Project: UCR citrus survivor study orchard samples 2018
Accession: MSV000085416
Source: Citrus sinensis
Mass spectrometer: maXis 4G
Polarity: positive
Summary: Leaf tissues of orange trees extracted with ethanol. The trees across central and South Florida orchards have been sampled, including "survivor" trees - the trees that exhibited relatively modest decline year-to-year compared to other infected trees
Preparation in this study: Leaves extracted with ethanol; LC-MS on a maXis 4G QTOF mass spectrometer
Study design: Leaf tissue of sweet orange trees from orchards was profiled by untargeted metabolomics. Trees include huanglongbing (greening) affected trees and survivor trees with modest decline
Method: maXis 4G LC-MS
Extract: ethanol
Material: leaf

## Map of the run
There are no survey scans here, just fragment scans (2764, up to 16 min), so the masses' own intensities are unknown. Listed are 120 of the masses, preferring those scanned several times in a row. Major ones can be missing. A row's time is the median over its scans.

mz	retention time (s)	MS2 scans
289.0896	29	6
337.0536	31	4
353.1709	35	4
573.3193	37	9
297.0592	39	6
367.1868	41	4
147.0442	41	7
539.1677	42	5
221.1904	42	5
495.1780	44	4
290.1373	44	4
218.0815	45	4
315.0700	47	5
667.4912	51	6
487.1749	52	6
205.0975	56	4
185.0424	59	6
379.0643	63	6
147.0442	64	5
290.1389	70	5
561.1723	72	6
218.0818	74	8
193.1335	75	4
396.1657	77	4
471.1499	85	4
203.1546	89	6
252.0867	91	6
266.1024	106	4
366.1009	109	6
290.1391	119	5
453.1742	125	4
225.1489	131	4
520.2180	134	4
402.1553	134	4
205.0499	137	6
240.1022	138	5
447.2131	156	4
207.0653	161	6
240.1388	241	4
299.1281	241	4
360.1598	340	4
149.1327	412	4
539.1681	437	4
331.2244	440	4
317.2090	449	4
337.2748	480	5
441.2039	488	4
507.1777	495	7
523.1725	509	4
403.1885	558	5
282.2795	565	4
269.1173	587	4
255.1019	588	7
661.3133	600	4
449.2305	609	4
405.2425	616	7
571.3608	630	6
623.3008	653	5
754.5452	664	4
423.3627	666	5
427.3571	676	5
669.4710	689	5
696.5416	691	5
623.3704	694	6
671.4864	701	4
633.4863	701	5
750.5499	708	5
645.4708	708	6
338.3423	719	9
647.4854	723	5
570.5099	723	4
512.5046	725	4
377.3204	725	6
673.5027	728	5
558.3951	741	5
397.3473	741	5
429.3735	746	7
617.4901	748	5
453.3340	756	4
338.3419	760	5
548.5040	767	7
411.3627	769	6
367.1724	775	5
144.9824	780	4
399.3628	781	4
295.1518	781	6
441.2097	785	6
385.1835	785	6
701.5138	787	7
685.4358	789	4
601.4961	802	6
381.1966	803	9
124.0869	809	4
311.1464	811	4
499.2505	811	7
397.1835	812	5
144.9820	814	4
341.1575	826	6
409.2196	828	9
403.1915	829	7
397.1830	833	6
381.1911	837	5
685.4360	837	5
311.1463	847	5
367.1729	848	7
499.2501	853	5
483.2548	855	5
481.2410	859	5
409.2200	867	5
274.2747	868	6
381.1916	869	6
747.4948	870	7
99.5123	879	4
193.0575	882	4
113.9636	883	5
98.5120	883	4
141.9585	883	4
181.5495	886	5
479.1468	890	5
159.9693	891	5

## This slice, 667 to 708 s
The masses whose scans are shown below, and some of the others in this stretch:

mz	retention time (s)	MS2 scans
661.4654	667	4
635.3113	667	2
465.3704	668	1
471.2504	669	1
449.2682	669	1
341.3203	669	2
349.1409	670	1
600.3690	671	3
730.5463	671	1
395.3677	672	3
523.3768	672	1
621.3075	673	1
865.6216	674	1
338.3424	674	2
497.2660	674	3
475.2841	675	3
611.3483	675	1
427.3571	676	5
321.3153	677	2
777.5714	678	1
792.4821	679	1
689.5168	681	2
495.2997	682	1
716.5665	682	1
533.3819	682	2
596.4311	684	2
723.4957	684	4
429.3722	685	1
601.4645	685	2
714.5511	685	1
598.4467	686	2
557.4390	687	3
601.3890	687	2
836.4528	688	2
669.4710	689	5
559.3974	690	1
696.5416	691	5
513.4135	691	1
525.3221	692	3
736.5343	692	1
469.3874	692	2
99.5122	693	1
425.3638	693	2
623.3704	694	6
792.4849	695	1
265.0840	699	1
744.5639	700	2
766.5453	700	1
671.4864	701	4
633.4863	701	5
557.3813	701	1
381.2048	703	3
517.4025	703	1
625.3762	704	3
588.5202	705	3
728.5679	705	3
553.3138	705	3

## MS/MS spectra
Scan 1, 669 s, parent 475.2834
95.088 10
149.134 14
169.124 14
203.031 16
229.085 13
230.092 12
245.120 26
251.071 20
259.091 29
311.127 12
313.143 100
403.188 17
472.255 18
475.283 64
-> No formula scored well. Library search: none.

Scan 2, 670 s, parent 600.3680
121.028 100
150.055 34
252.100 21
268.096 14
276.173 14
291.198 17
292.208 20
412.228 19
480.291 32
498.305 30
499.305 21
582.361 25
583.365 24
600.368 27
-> No formula scored well. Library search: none.

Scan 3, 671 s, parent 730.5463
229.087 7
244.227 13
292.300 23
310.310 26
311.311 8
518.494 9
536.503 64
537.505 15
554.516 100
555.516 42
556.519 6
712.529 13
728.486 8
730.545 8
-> [M+H]+ of C40H75NO10; a weak lead is CCCCCCC=CCCCCCCCCCC(O)C(COC1OC(C(=O)O)C(O)C(O)C1O)NC(=O)C(O)CCCCCCCCCCCC or something close to it.
Assigned peaks: 229.087: C14H13O3+; 244.227: C14H30NO2+; 292.300: C20H38N+; 310.310: C20H40NO+; 518.494: C34H64NO2+; 536.503: C34H66NO3+; 554.516: C34H68NO4+; 730.545: precursor

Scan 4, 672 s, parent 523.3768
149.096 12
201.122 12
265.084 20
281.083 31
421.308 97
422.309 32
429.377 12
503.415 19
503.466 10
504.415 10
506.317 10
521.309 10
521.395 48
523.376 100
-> Ion formula probably C32H52NaO4+.

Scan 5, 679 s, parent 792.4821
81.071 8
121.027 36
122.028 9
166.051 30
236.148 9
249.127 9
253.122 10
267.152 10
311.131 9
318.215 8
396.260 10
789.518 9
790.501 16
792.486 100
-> No formula scored well. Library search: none.

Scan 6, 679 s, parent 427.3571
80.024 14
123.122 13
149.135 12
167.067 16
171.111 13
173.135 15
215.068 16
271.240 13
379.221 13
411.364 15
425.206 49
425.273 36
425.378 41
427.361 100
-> Fragments with one fitting formula: 80.024 C3H2N3+. No formula scored well. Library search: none.

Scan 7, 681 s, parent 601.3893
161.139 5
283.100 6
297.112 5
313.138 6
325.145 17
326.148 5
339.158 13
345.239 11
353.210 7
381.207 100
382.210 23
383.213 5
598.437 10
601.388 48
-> Ion formula probably C39H53O5+.
Assigned peaks: 297.112: C18H17O4+; 325.145: C20H21O4+; 339.158: C21H23O4+; 353.210: C23H29O3+; 381.207: C24H29O4+; 601.388: precursor

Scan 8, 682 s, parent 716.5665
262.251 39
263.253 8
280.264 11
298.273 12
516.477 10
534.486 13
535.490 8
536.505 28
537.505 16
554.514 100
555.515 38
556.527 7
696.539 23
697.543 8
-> C40H78NO9+; most likely C40H77NO9 as [M+H]+. No structure assigned.
Assigned peaks: 280.264: C18H34NO+; 298.273: C18H36NO2+; 534.486: C34H64NO3+; 536.505: C34H66NO3+; 537.505: C38H65O+; 554.514: C34H68NO4+; 556.527: C34H70NO4+

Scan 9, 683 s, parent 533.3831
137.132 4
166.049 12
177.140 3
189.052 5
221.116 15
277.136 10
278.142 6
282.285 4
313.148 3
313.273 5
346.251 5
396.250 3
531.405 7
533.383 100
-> Fragments with one fitting formula: 137.132 C10H17+. No formula scored well. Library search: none.

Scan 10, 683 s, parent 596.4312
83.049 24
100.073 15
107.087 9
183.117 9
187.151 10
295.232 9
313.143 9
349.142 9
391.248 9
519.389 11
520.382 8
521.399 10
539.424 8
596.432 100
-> Ion formula probably C37H58NO5+.

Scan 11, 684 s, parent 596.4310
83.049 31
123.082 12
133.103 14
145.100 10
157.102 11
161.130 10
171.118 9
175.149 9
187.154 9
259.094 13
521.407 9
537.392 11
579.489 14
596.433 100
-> Fragments with one fitting formula: 157.102 C12H13+, 83.049 C5H7O+. No formula scored well. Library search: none.

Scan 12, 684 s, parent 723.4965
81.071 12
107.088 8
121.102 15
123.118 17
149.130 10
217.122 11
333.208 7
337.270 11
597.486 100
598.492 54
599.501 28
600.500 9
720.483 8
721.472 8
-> C41H72O8P+; most likely C41H71O8P as [M+H]+. No structure assigned.
Candidates for C41H71O8P [M+H]+, with the chance of each: CCC=CCC=CCC=CCCCCCCCC(=O)OC(COC(=O)CCCCCCCC=CCC=CCCCCC)COP(=O)(O)OCC 0.14; CCC=CCC=CCC=CCCCCCCCCCC(=O)OC(COC(=O)CCCCCCCC=CCC=CCCC)COP(=O)(O)OCC 0.09; CCC=CCC=CCC=CCC=CCCCCCCCCC(=O)OC(COC(=O)CCCCCCCC=CCCCC)COP(=O)(O)OCC 0.08; CCC=CCC=CCC=CCC=CCCCCC(=O)OC(COC(=O)CCCCCCCC=CCCCCCCCC)COP(=O)(O)OCC 0.07; CCC=CCC=CCC=CCCCCCC(=O)OC(COC(=O)CCCCCCCCCC=CCC=CCCCCC)COP(=O)(O)OCC 0.06; not listed 0.56
Assigned peaks: 81.071: C6H9+; 121.102: C9H13+; 217.122: C14H17O2+; 599.501: C39H67O4+

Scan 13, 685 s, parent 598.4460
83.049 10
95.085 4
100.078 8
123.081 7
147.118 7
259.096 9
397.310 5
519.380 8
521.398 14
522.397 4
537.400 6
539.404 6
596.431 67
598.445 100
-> Ion formula probably C37H60NO5+.

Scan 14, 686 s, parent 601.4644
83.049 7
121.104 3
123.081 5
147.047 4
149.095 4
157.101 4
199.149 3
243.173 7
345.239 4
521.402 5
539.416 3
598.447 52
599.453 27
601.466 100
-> Fragments with one fitting formula: 157.101 C12H13+, 123.081 C8H11O+. No formula scored well. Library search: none.

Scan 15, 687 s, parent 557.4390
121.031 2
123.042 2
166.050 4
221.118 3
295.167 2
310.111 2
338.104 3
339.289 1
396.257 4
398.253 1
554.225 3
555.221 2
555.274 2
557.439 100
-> No formula scored well. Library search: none.

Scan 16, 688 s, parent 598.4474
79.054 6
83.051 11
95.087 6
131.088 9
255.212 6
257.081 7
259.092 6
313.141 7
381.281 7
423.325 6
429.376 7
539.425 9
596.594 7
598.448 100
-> Ion formula probably C37H60NO5+.

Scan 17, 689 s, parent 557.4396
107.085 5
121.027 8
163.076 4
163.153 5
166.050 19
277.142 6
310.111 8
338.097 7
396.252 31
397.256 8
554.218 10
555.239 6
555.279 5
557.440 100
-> Fragments with one fitting formula: 107.085 C8H11+. No formula scored well. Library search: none.

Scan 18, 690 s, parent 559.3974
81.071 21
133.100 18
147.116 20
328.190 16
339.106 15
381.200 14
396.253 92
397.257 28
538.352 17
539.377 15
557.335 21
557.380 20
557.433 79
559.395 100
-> Ion formula probably C32H56NaO6+. This scan alone may not settle the call.

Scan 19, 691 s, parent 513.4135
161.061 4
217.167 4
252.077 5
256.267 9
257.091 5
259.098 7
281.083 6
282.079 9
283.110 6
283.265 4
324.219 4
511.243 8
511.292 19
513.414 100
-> No formula scored well. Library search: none.

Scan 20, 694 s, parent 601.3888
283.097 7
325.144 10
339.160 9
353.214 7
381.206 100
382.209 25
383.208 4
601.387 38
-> Ion formula probably C39H53O5+.
Assigned peaks: 283.097: C17H15O4+; 325.144: C20H21O4+; 339.160: C21H23O4+; 381.206: C24H29O4+; 601.387: precursor

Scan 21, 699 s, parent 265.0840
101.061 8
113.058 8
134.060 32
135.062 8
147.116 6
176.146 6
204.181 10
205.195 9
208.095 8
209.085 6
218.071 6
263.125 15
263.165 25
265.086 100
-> No formula scored well. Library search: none.

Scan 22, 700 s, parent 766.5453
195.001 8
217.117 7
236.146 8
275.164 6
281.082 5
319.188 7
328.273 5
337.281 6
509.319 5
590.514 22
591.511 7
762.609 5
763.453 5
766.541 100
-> Ion formula probably C41H77NNaO10+. Another ion of the same compound would help confirm this.
Assigned peaks: 275.164: C17H23O3+; 281.082: C17H13O4+; 319.188: C17H28NaO4+; 766.541: precursor

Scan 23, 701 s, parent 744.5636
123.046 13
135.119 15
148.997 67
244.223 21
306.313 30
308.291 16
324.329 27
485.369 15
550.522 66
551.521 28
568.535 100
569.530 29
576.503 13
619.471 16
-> Ion formula C41H78NO10+; adduct and structure open. This scan alone may not settle the call.

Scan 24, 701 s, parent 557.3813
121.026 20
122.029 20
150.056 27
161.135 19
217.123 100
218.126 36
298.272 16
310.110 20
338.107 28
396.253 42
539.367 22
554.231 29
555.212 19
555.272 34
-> No formula scored well. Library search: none.

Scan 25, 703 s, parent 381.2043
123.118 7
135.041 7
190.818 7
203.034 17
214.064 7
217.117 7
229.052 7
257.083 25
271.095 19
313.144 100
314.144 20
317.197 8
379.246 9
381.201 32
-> Ion formula probably C22H30NaO4+.

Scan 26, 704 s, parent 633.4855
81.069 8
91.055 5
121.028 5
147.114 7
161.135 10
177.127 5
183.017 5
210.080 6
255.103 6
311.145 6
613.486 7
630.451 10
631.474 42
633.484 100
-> Fragments with one fitting formula: 81.069 C6H9+. No formula scored well. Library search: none.

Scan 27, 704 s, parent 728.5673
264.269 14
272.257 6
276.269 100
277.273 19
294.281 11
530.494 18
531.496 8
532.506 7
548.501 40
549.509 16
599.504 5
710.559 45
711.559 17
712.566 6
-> Lipid HexCer 35:2;O3 (C41H77NO9, [M+H]+); chains and positions are not fixed.
Assigned peaks: 264.269: C18H34N+; 276.269: C19H34N+; 530.494: C35H64NO2+; 532.506: C35H66NO2+; 548.501: C35H66NO3+; 599.504: C39H67O4+; 710.559: C41H76NO8+

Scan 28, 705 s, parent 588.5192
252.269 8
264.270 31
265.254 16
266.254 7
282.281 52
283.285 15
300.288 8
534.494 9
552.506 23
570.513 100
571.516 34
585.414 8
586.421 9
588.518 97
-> Ion formula probably C34H70NO6+. This scan alone may not settle the call.

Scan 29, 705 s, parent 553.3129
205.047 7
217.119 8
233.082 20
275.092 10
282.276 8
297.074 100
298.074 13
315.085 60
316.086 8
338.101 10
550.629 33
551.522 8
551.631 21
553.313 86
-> Ion formula probably C31H46NaO7+.
Assigned peaks: 205.047: C9H10NaO4+; 217.119: C12H18NaO2+; 275.092: C15H15O5+; 553.313: precursor

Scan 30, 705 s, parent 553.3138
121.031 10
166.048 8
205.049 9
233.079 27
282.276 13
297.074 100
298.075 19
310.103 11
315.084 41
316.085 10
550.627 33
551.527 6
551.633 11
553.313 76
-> Ion formula probably C31H46NaO7+.
Assigned peaks: 205.049: C11H9O4+; 233.079: C11H14NaO4+; 315.084: C15H16NaO6+; 553.313: precursor

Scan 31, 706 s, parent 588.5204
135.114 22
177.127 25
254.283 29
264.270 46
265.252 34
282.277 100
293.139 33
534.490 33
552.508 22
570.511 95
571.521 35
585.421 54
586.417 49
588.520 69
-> Ion formula probably C34H70NO6+. This scan alone may not settle the call.

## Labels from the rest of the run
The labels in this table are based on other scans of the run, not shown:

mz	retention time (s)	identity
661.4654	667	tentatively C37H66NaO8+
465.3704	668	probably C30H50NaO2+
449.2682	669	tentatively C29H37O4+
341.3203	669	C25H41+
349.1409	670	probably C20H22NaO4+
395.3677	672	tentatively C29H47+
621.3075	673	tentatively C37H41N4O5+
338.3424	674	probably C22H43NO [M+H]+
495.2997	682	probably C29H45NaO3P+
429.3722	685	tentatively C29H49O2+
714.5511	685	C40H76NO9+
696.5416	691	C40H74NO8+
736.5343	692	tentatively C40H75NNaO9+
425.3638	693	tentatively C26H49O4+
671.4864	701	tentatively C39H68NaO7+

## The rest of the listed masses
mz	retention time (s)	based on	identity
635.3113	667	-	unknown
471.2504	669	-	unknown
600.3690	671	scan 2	unknown
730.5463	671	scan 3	tentatively CCCCCCC=CCCCCCCCCCC(O)C(COC1OC(C(=O)O)C(O)C(O)C1O)NC(=O)C(O)CCCCCCCCCCCC or an isomer, C40H75NO10 [M+H]+
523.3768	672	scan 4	tentatively C32H52NaO4+
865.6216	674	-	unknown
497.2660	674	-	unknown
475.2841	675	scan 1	unknown
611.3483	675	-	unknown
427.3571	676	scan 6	unknown
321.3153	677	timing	probably [M+H-NH3]+ of the molecule that gives 338.3424 (C22H43NO)
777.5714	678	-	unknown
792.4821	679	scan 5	unknown
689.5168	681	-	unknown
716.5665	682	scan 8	probably C40H77NO9 [M+H]+
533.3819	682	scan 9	unknown
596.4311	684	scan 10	tentatively C37H58NO5+
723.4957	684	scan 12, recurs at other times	probably C41H71O8P [M+H]+ (perhaps background, or a peak's tail)
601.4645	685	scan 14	unknown
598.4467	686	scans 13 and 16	tentatively C37H60NO5+
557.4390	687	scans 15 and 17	unknown
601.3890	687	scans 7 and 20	tentatively C39H53O5+
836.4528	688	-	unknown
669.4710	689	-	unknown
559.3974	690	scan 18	tentatively C32H56NaO6+
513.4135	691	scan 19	unknown
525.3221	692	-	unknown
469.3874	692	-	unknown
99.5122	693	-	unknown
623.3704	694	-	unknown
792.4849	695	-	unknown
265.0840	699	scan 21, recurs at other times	unknown (perhaps background, or a peak's tail)
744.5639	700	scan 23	probably C41H78NO10+
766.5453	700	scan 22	tentatively C41H77NNaO10+
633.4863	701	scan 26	unknown
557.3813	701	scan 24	unknown
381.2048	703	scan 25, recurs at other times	tentatively C22H30NaO4+ (perhaps background, or a peak's tail)
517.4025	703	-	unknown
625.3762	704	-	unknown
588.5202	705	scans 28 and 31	tentatively C34H70NO6+
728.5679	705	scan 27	HexCer 35:2;O3, C41H77NO9 [M+H]+
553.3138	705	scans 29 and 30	tentatively C31H46NaO7+

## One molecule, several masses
- At 674 s, 2 masses probably come from one molecule, C22H43NO: 338.3424 [M+H]+ and 321.3153 [M+H-NH3]+.